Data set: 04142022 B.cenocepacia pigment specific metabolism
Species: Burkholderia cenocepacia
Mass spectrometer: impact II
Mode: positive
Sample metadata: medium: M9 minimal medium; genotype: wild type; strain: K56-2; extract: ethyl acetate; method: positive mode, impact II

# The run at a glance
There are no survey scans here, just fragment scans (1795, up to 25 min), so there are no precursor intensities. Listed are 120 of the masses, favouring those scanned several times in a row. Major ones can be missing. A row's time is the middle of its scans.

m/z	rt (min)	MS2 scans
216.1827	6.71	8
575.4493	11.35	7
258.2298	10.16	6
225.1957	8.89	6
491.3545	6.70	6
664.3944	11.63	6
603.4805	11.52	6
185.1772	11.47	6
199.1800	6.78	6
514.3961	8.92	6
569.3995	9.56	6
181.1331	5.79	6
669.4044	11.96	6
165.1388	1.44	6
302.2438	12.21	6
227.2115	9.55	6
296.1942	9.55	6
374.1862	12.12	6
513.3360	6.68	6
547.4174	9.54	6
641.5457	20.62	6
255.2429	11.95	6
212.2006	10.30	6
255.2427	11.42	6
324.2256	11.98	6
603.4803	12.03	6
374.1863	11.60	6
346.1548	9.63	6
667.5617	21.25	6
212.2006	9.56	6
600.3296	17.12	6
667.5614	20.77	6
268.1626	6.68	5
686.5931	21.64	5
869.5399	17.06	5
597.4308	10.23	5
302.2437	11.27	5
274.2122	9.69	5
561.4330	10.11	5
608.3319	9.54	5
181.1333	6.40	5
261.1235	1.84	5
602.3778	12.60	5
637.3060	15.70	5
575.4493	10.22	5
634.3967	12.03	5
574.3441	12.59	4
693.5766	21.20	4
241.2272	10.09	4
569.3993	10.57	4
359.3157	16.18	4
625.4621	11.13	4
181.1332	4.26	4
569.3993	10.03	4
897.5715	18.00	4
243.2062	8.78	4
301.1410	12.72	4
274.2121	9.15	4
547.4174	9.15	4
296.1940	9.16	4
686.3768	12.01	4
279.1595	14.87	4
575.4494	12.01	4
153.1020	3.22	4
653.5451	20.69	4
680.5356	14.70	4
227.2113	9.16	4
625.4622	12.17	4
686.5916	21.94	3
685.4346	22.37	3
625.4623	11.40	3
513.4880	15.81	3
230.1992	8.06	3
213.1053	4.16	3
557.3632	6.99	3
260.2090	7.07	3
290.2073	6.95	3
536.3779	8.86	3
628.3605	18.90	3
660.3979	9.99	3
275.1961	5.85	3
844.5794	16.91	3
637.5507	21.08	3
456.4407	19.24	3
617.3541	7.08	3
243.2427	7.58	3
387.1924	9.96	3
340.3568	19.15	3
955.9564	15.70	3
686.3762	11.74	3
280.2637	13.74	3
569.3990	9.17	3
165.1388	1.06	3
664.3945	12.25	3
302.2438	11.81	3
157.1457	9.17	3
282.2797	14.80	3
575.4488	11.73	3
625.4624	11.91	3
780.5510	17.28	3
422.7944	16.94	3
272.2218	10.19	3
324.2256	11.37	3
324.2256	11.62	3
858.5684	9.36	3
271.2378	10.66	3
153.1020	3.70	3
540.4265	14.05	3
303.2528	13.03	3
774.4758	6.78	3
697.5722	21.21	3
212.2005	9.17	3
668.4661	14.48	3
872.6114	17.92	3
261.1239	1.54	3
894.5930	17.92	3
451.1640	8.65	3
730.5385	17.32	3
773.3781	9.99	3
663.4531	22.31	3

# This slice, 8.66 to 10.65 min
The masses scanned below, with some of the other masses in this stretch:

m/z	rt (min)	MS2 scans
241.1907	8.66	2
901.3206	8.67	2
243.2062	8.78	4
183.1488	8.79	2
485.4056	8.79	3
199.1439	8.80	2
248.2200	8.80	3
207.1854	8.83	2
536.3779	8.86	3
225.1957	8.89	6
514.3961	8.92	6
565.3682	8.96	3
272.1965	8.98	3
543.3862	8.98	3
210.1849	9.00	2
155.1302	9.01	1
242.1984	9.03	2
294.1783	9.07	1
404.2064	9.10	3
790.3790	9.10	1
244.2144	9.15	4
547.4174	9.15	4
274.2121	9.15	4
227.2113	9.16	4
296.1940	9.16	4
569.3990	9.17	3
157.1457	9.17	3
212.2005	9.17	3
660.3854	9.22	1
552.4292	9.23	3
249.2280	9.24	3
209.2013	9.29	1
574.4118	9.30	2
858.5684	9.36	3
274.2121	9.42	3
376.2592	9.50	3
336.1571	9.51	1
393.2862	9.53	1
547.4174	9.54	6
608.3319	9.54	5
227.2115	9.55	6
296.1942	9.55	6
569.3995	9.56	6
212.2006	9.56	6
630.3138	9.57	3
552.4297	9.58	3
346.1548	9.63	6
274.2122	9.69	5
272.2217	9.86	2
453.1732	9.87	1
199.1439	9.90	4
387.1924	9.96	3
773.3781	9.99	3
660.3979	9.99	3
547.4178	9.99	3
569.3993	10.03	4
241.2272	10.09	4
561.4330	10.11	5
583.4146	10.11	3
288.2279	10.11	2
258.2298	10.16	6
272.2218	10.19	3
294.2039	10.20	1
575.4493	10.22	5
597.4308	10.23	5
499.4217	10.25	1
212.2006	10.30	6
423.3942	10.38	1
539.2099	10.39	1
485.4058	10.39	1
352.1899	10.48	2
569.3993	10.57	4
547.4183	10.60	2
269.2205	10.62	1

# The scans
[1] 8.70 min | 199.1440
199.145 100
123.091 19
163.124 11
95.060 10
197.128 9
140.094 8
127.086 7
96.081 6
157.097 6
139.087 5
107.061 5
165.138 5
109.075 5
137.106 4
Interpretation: Likely formula C10H18N2O2 ([M+H]+, ion C10H19N2O2+).
Possible structures for C10H18N2O2 [M+H]+ (probability):
  Cc1c(C(C)C)n(O)c(C(C)C)[n+]1[O-]: 0.07
  CC1CC(=NO)C(C(C)C)CC1=NO: 0.04
  not listed: 0.89
Annotated peaks:
  95.060 = C5H7N2+
  96.081 = C6H10N+
  107.061 = C6H7N2+
  123.091 = C7H11N2+
  127.086 = C6H11N2O+
  137.106 = C8H13N2+
  139.087 = C7H11N2O+
  157.097 = C7H13N2O2+
  199.145 = C10H19N2O2+ precursor

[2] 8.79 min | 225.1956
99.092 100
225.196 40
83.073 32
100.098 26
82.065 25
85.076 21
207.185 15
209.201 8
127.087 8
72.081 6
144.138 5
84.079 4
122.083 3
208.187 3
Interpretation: Ion formula C13H25N2O+; adduct and structure open.
Annotated peaks:
  72.081 = C4H10N+
  82.065 = C5H8N+
  85.076 = C4H9N2+
  99.092 = C5H11N2+
  127.087 = C6H11N2O+
  144.138 = C8H18NO+
  207.185 = C13H23N2+
  225.196 = C13H25N2O+ precursor

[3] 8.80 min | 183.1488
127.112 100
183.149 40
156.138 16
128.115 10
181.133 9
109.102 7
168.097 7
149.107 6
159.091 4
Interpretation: [M+H]+ of C10H18N2O, probably N-(cyanomethyl)octanamide, CCCCCCCC(=O)NCC#N.
Possible structures for C10H18N2O [M+H]+ (probability):
  N-(cyanomethyl)octanamide, CCCCCCCC(=O)NCC#N: 0.72
  not listed: 0.28
Annotated peaks:
  109.102 = C8H13+
  127.112 = C8H15O+ (*C(=O)CCCCCCC)
  149.107 = C9H13N2+
  156.138 = C9H18NO+
  183.149 = C10H19N2O+ precursor

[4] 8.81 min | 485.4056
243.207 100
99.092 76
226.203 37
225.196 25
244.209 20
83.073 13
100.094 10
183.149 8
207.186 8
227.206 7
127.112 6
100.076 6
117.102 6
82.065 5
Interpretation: The ion at 243.207 would be the monomer if this is a proton-bound dimer. Low-mass fragments fit 117.102 C5H13N2O+, 99.092 C5H11N2+.

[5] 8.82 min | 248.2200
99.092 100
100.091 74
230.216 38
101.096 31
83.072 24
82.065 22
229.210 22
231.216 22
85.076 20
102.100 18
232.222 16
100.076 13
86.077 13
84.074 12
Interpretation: Unknown.

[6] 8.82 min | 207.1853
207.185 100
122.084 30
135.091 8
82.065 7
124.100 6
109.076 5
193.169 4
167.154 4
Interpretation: Ion formula C13H23N2+; adduct and structure open.
Annotated peaks:
  82.065 = C5H8N+
  109.076 = C6H9N2+
  122.084 = C7H10N2+•
  135.091 = C8H11N2+
  167.154 = C10H19N2+
  193.169 = C12H21N2+
  207.185 = C13H23N2+ precursor

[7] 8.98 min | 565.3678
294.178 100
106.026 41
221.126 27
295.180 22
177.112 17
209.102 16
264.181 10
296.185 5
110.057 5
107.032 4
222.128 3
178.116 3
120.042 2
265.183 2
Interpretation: Ion formula probably C26H50N6NaO6+.
Annotated peaks:
  106.026 = C4H5NNaO+
  110.057 = C4H9NNaO+

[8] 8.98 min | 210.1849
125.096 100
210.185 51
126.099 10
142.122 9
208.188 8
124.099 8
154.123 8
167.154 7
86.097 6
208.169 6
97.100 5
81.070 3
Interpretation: Ion formula C13H24NO+; adduct and structure open.
Annotated peaks:
  86.097 = C5H12N+
  97.100 = C7H13+
  125.096 = C8H13O+
  142.122 = C8H16NO+
  154.123 = C9H16NO+
  210.185 = C13H24NO+ precursor

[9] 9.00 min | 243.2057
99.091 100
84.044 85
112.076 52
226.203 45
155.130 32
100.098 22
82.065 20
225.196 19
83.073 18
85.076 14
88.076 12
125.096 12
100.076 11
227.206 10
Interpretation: Ion formula C13H27N2O2+; adduct and structure open. This ion alone may not settle the call.
Annotated peaks:
  82.065 = C5H8N+
  84.044 = C4H6NO+
  85.076 = C4H9N2+
  88.076 = C4H10NO+
  99.091 = C5H11N2+
  100.076 = C5H10NO+
  112.076 = C6H10NO+
  125.096 = C8H13O+
  225.196 = C13H25N2O+

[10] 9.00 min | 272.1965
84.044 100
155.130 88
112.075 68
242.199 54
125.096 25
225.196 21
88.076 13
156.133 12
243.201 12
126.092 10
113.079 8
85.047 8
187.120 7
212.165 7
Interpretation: Level 3: related to the [M+H]+ ion of Fragin, CCCCCCCC(=O)NCC(C(C)C)[N+]([O-])=NO, with -H2 (-2.0157 Da). Formula C13H25N3O3, [M+H]+. Likely change: two fewer hydrogens (one more ring or double bond). Treat the relationship as a lead only.
Annotated peaks:
  84.044 = C4H6NO+
  88.076 = C4H10NO+
  112.075 = C6H10NO+
  125.096 = C8H13O+
  126.092 = C7H12NO+
  212.165 = C12H22NO2+

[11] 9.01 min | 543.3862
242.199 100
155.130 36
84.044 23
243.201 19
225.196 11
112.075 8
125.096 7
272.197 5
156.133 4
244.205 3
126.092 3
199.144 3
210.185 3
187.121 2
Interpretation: Comes out with scan 10, and the two masses fit one molecule, C13H25N3O3, as [M+H]+ there and [2M+H]+ here. So this ion is probably C26H51N6O6+.
Possible structures for C13H25N3O3 [2M+H]+ (probability):
  CCCCCC=CC(=O)NCC(C(C)C)[N+]([O-])=NO (in silico): 0.14
  not listed: 0.86
Annotated peaks:
  84.044 = C4H6NO+
  112.075 = C6H10NO+
  125.096 = C8H13O+
  225.196 = C13H25N2O+
  272.197 = C13H26N3O3+

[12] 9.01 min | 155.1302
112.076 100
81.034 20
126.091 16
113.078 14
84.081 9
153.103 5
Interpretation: Low-mass fragments fit 84.081 C5H10N+.

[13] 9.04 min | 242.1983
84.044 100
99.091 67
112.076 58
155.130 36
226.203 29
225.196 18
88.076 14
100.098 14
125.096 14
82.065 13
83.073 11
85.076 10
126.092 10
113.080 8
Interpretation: Low-mass fragments fit 99.091 C5H11N2+, 85.076 C4H9N2+. Ranked ion formulas (unconfirmed): C11H24N5O+ 0.09.

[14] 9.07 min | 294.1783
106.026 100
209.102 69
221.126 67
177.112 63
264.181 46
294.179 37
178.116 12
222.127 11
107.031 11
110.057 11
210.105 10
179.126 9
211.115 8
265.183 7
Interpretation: Likely formula C13H25N3O3 ([M+Na]+, ion C13H25N3NaO3+). This ion alone may not settle the call.
Annotated peaks:
  106.026 = C4H5NNaO+
  221.126 = C10H18N2NaO2+
  294.179 = C13H25N3NaO3+ precursor

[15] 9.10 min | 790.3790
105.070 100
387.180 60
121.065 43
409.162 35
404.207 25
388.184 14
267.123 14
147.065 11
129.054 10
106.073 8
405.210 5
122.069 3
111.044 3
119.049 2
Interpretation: Likely formula C22H26O6 ([2M+NH4]+, ion C44H56NO12+). This ion alone may not settle the call.
Annotated peaks:
  105.070 = C8H9+
  121.065 = C8H9O+
  129.054 = C6H9O3+
  147.065 = C6H11O4+
  267.123 = C14H19O5+
  387.180 = C22H27O6+
  404.207 = C22H30NO6+
  409.162 = C24H25O6+

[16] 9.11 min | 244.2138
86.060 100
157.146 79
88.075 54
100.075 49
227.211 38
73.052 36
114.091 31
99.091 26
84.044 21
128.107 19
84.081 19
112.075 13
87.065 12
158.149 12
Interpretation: Low-mass fragments fit 99.091 C5H11N2+. Ranked ion formulas (unconfirmed): C11H26N5O+ 0.30.

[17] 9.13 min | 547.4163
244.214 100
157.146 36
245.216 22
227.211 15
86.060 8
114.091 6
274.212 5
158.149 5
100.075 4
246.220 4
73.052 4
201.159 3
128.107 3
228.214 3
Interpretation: Ion formula probably C26H55N6O6+.
Annotated peaks:
  86.060 = C4H8NO+
  100.075 = C5H10NO+
  114.091 = C6H12NO+
  227.211 = C13H27N2O+
  274.212 = C13H28N3O3+

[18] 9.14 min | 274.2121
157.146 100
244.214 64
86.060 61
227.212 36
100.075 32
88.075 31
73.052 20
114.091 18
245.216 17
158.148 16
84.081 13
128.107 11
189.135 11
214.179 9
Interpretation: [M+H]+ of Fragin (C13H27N3O3); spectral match. CCCCCCCC(=O)NCC(C(C)C)[N+]([O-])=NO.
Annotated peaks:
  84.081 = C5H10N+
  86.060 = C4H8NO+
  88.075 = C4H10NO+
  100.075 = C5H10NO+
  114.091 = C6H12NO+
  128.107 = C7H14NO+
  214.179 = C12H24NO2+

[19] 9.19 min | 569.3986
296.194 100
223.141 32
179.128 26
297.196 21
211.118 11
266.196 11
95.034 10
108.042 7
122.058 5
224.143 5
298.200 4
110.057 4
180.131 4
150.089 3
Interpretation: Comes out with scan 18, and together they fit one molecule, C13H27N3O3, as [M+H]+ there and [2M+Na]+ here. The ion is then C26H54N6NaO6+.
Annotated peaks:
  95.034 = C2H7O4+
  108.042 = C4H7NNaO+
  122.058 = C5H9NNaO+
  223.141 = C10H20N2NaO2+

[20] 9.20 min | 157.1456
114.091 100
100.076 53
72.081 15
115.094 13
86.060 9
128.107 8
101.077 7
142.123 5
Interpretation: Low-mass fragments fit 142.123 C8H16NO+, 86.060 C4H8NO+, 72.081 C4H10N+.

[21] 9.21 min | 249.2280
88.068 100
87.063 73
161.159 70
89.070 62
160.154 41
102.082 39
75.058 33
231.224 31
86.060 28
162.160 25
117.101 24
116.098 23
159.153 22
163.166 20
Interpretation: Low-mass fragments fit 117.101 C5H13N2O+, 89.070 C3H9N2O+.

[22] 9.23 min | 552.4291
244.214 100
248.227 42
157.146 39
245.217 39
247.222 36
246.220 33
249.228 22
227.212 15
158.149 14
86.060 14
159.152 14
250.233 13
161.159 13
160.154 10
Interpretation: Low-mass fragments fit 160.154 C6H18N5+, 86.060 C4H8NO+.

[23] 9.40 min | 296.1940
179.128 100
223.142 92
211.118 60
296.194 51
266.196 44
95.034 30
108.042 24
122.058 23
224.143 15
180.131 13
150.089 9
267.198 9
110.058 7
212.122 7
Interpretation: [M+Na]+ of C13H27N3O3, probably Fragin, CCCCCCCC(=O)NCC(C(C)C)[N+]([O-])=NO. This ion alone may not settle the call.
Annotated peaks:
  108.042 = C4H7NNaO+
  110.058 = C4H9NNaO+
  122.058 = C5H9NNaO+
  150.089 = C7H13NNaO+
  223.142 = C10H20N2NaO2+
  296.194 = C13H27N3NaO3+ precursor

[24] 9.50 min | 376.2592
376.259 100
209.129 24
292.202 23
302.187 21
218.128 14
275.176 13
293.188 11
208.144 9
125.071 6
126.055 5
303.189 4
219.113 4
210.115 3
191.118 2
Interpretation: [M+H]+ of C21H33N3O3, probably CC(C)(C)C(=O)Nc1cc(NC(=O)C(C)(C)C)cc(NC(=O)C(C)(C)C)c1. Likely class: Benzene and substituted derivatives.
Possible structures for C21H33N3O3 [M+H]+ (probability):
  CC(C)(C)C(=O)Nc1cc(NC(=O)C(C)(C)C)cc(NC(=O)C(C)(C)C)c1: 0.71
  not listed: 0.29
Annotated peaks:
  125.071 = C6H9N2O+
  126.055 = C6H8NO2+
  191.118 = C11H15N2O+
  208.144 = C11H18N3O+
  209.129 = C11H17N2O2+
  218.128 = C12H16N3O+
  219.113 = C12H15N2O2+
  275.176 = C16H23N2O2+ (*c1cc(NC(=O)C(C)(C)C)cc(NC(=O)C(C)(C)C)c1)
  292.202 = C16H26N3O2+ (*Nc1cc(NC(=O)C(C)(C)C)cc(NC(=O)C(C)(C)C)c1)
  302.187 = C17H24N3O2+
  376.259 = C21H34N3O3+ precursor

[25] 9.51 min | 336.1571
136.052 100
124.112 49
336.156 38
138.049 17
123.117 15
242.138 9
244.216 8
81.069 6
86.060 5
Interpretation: Ion formula probably C15H27ClNO5+.
Possible structures for C15H26ClNO5 [M+H]+ (probability):
  CC1(C)CC(OC(=O)CCC(=O)O)CC(C)(C)N1OCCCl (in silico): 0.15
  not listed: 0.85
Annotated peaks:
  81.069 = C6H9+
  86.060 = C4H8NO+
  123.117 = C9H15+
  124.112 = C8H14N+
  136.052 = C5H11ClNO+
  242.138 = C12H20NO4+
  336.156 = C15H27ClNO5+ precursor

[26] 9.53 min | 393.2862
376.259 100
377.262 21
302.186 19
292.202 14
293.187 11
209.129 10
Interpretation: Comes out with scan 24, and the two masses fit one molecule, C21H33N3O3, as [M+H]+ there and [M+NH4]+ here. Tentatively CC(C)(C)C(=O)Nc1cc(NC(=O)C(C)(C)C)cc(NC(=O)C(C)(C)C)c1 (C21H33N3O3, [M+NH4]+).
Possible structures for C21H33N3O3 [M+NH4]+ (probability):
  CC(C)(C)C(=O)Nc1cc(NC(=O)C(C)(C)C)cc(NC(=O)C(C)(C)C)c1: 0.67
  N-[3,5-bis(2-methylbutanoylamino)phenyl]-2-methylbutanamide, CCC(C)C(=O)Nc1cc(NC(=O)C(C)CC)cc(NC(=O)C(C)CC)c1: 0.05
  not listed: 0.28
Annotated peaks:
  209.129 = C11H17N2O2+
  292.202 = C16H26N3O2+
  293.187 = C16H25N2O3+
  302.186 = C19H26O3+•
  376.259 = C21H34N3O3+

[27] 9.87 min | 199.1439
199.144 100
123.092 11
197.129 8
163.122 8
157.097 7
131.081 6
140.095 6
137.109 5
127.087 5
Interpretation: Likely formula C10H18N2O2 ([M+H]+, ion C10H19N2O2+).
Annotated peaks:
  123.092 = C7H11N2+
  127.087 = C6H11N2O+
  131.081 = C5H11N2O2+
  157.097 = C7H13N2O2+
  163.122 = C10H15N2+
  199.144 = C10H19N2O2+ precursor

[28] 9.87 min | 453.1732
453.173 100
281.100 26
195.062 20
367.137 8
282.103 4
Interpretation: Tentatively CC1CC(=O)OC(C)CC(=O)OC(C)CC(=O)OC(C)CC(=O)OC(C)CC(=O)O1 (C20H30O10, [M+Na]+). Likely class: Carboxylic acids and derivatives.
Possible structures for C20H30O10 [M+Na]+ (probability):
  CC1CC(=O)OC(C)CC(=O)OC(C)CC(=O)OC(C)CC(=O)OC(C)CC(=O)O1: 0.51
  CCC1OC(=O)C(CC)OC(=O)C(CC)OC(=O)C(CC)OC(=O)C(CC)OC1=O: 0.04
  not listed: 0.45
Annotated peaks:
  195.062 = C8H12NaO4+
  453.173 = C20H30NaO10+ precursor

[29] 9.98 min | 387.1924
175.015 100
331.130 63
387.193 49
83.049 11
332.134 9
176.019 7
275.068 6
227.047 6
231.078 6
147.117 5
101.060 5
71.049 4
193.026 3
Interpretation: Ion formula probably C19H32O6P+.
Possible structures for C19H31O6P [M+H]+ (probability):
  CC(C)(C)c1ccc(OP2(=O)OCC(CO)(CO)CO2)c(C(C)(C)C)c1 (in silico): 0.18
  not listed: 0.82
Annotated peaks:
  71.049 = C4H7O+
  83.049 = C5H7O+
  101.060 = C5H9O2+
  147.117 = C11H15+
  175.015 = C6H8O4P+
  227.047 = C10H12O4P+
  231.078 = C10H16O4P+
  275.068 = C11H16O6P+
  331.130 = C15H24O6P+
  387.193 = C19H32O6P+ precursor

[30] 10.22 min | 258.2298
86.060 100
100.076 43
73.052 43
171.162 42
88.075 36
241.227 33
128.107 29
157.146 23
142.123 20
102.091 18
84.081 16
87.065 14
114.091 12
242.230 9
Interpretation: Not annotated.

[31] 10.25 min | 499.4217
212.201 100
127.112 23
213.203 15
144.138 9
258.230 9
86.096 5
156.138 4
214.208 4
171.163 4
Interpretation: Low-mass fragments fit 86.096 C5H12N+. Ranked ion formulas (unconfirmed): C27H55N4O4+ 0.32.

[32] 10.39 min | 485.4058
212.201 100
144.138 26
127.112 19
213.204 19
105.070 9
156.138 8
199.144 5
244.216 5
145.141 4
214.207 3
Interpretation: Low-mass fragments fit 105.070 C8H9+. Ranked ion formulas (unconfirmed): C26H53N4O4+ 0.09.

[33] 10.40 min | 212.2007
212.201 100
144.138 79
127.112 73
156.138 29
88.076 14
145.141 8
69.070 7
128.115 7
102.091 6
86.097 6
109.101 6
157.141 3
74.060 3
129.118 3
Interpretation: Likely formula C13H25NO ([M+H]+, ion C13H26NO+).
Possible structures for C13H25NO [M+H]+ (probability):
  C=CCCCNC(=O)CCCCCCC (in silico): 0.12
  1-(2-methylpyrrolidin-1-yl)octan-1-one, CCCCCCCC(=O)N1CCCC1C: 0.04
  not listed: 0.84
Annotated peaks:
  69.070 = C5H9+
  86.097 = C5H12N+
  88.076 = C4H10NO+
  102.091 = C5H12NO+
  109.101 = C8H13+
  127.112 = C8H15O+
  144.138 = C8H18NO+
  156.138 = C9H18NO+
  212.201 = C13H26NO+ precursor

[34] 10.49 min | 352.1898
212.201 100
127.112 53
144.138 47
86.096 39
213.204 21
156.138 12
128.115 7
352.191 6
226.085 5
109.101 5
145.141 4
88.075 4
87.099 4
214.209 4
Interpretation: Low-mass fragments fit 86.096 C5H12N+. Possible markers: 86.096 (leucine or isoleucine immonium). Ranked ion formulas (unconfirmed): C14H30N3O5S+ 0.22.

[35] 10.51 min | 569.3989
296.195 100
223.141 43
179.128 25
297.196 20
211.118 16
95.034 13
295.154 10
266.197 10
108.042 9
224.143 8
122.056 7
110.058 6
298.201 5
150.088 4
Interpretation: Ion formula probably C26H54N6NaO6+.
Annotated peaks:
  108.042 = C4H7NNaO+
  110.058 = C4H9NNaO+

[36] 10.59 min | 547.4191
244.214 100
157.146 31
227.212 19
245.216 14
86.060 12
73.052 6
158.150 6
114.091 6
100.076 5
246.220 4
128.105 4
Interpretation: Ion formula probably C26H55N6O6+.
Annotated peaks:
  86.060 = C4H8NO+
  100.076 = C5H10NO+
  114.091 = C6H12NO+
  227.212 = C13H27N2O+

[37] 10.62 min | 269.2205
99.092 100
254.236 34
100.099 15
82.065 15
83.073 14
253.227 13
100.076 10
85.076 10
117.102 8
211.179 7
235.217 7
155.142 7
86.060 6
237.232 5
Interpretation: Low-mass fragments fit 117.102 C5H13N2O+, 99.092 C5H11N2+, 86.060 C4H8NO+, 85.076 C4H9N2+.

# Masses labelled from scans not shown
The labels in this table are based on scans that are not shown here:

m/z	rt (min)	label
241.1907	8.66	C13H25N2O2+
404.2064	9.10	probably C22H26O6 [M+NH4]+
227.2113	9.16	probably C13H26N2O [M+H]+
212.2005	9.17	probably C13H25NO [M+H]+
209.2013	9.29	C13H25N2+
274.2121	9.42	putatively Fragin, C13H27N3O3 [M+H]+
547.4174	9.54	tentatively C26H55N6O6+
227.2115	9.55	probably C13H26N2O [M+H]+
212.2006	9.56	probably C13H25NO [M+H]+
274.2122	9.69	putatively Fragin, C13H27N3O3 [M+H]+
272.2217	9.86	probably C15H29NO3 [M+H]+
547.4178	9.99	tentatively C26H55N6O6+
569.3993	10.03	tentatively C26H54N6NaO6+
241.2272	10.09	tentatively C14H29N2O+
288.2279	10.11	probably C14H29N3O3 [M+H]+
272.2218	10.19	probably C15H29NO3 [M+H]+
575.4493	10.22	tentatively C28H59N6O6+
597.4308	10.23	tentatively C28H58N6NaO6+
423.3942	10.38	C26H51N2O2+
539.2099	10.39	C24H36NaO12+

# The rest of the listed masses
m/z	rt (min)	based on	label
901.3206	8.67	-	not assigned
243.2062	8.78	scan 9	probably C13H27N2O2+
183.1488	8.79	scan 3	likely N-(cyanomethyl)octanamide, C10H18N2O [M+H]+
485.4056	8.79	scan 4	not assigned
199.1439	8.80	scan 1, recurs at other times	probably C10H18N2O2 [M+H]+ (perhaps background, or a peak's tail)
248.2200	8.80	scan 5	not assigned
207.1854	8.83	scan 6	C13H23N2+
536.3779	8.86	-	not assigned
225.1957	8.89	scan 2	C13H25N2O+
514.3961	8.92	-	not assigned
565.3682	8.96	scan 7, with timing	probably [2M+Na]+ of the molecule that gives 272.1965 (C13H25N3O3)
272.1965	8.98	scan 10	probably C13H25N3O3 [M+H]+
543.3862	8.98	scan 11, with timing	probably [2M+H]+ of the molecule that gives 272.1965 (C13H25N3O3)
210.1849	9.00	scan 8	C13H24NO+
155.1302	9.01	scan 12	not assigned
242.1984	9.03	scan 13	not assigned
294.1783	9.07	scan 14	probably C13H25N3O3 [M+Na]+
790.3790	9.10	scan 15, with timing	probably [2M+NH4]+ of the molecule that gives 404.2064 (C22H26O6)
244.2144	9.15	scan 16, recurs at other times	not assigned (perhaps background, or a peak's tail)
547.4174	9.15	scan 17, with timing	probably [2M+H]+ of the molecule that gives 274.2121 (putatively Fragin)
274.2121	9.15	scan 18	putatively Fragin, C13H27N3O3 [M+H]+
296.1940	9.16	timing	probably [M+Na]+ of the molecule that gives 274.2121 (putatively Fragin)
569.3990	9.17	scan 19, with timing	probably [2M+Na]+ of the molecule that gives 274.2121 (putatively Fragin)
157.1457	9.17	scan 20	not assigned
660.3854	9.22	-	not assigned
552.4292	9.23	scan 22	not assigned
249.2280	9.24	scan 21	not assigned
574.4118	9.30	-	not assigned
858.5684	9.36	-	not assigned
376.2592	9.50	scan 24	likely CC(C)(C)C(=O)Nc1cc(NC(=O)C(C)(C)C)cc(NC(=O)C(C)(C)C)c1, C21H33N3O3 [M+H]+, usually a lab contaminant
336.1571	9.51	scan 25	tentatively C15H27ClNO5+
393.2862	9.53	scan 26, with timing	probably [M+NH4]+ of the molecule that gives 376.2592 (C21H33N3O3), usually a lab contaminant
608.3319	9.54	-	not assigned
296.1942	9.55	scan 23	likely Fragin, C13H27N3O3 [M+Na]+
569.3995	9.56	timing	probably [2M+Na]+ of the molecule that gives 296.1942 (likely Fragin)
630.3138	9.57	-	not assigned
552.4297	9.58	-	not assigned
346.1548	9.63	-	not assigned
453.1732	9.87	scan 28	tentatively CC1CC(=O)OC(C)CC(=O)OC(C)CC(=O)OC(C)CC(=O)OC(C)CC(=O)O1, C20H30O10 [M+Na]+, usually a lab contaminant
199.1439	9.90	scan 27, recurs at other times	probably C10H18N2O2 [M+H]+ (perhaps background, or a peak's tail)
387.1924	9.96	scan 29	tentatively C19H32O6P+
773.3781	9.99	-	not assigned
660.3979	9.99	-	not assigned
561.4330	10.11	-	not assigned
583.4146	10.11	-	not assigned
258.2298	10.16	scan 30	not assigned
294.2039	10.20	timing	probably [M+Na]+ of the molecule that gives 272.2218 (C15H29NO3)
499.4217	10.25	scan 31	not assigned
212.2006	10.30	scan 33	probably C13H25NO [M+H]+
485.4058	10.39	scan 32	not assigned
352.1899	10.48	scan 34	not assigned
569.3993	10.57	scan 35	tentatively C26H54N6NaO6+
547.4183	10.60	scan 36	tentatively C26H55N6O6+
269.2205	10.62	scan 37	not assigned

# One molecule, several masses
- At 8.98 min, 3 masses probably come from one molecule, C13H25N3O3: 272.1965 [M+H]+, 543.3862 [2M+H]+ and 565.3682 [2M+Na]+.
- At 9.10 min, 2 masses probably come from one molecule, C22H26O6: 404.2064 [M+NH4]+ and 790.3790 [2M+NH4]+.
- At 9.15 min, 4 masses probably come from one molecule, putatively Fragin (C13H27N3O3): 274.2121 [M+H]+, 296.1940 [M+Na]+, 547.4174 [2M+H]+ and 569.3990 [2M+Na]+.
- At 9.50 min, 2 masses probably come from one molecule, likely CC(C)(C)C(=O)Nc1cc(NC(=O)C(C)(C)C)cc(NC(=O)C(C)(C)C)c1 (C21H33N3O3), usually a lab contaminant: 376.2592 [M+H]+ and 393.2862 [M+NH4]+.
- At 9.55 min, 2 masses probably come from one molecule, likely Fragin (C13H27N3O3): 296.1942 [M+Na]+ and 569.3995 [2M+Na]+.
- At 10.19 min, 2 masses probably come from one molecule, C15H29NO3: 272.2218 [M+H]+ and 294.2039 [M+Na]+.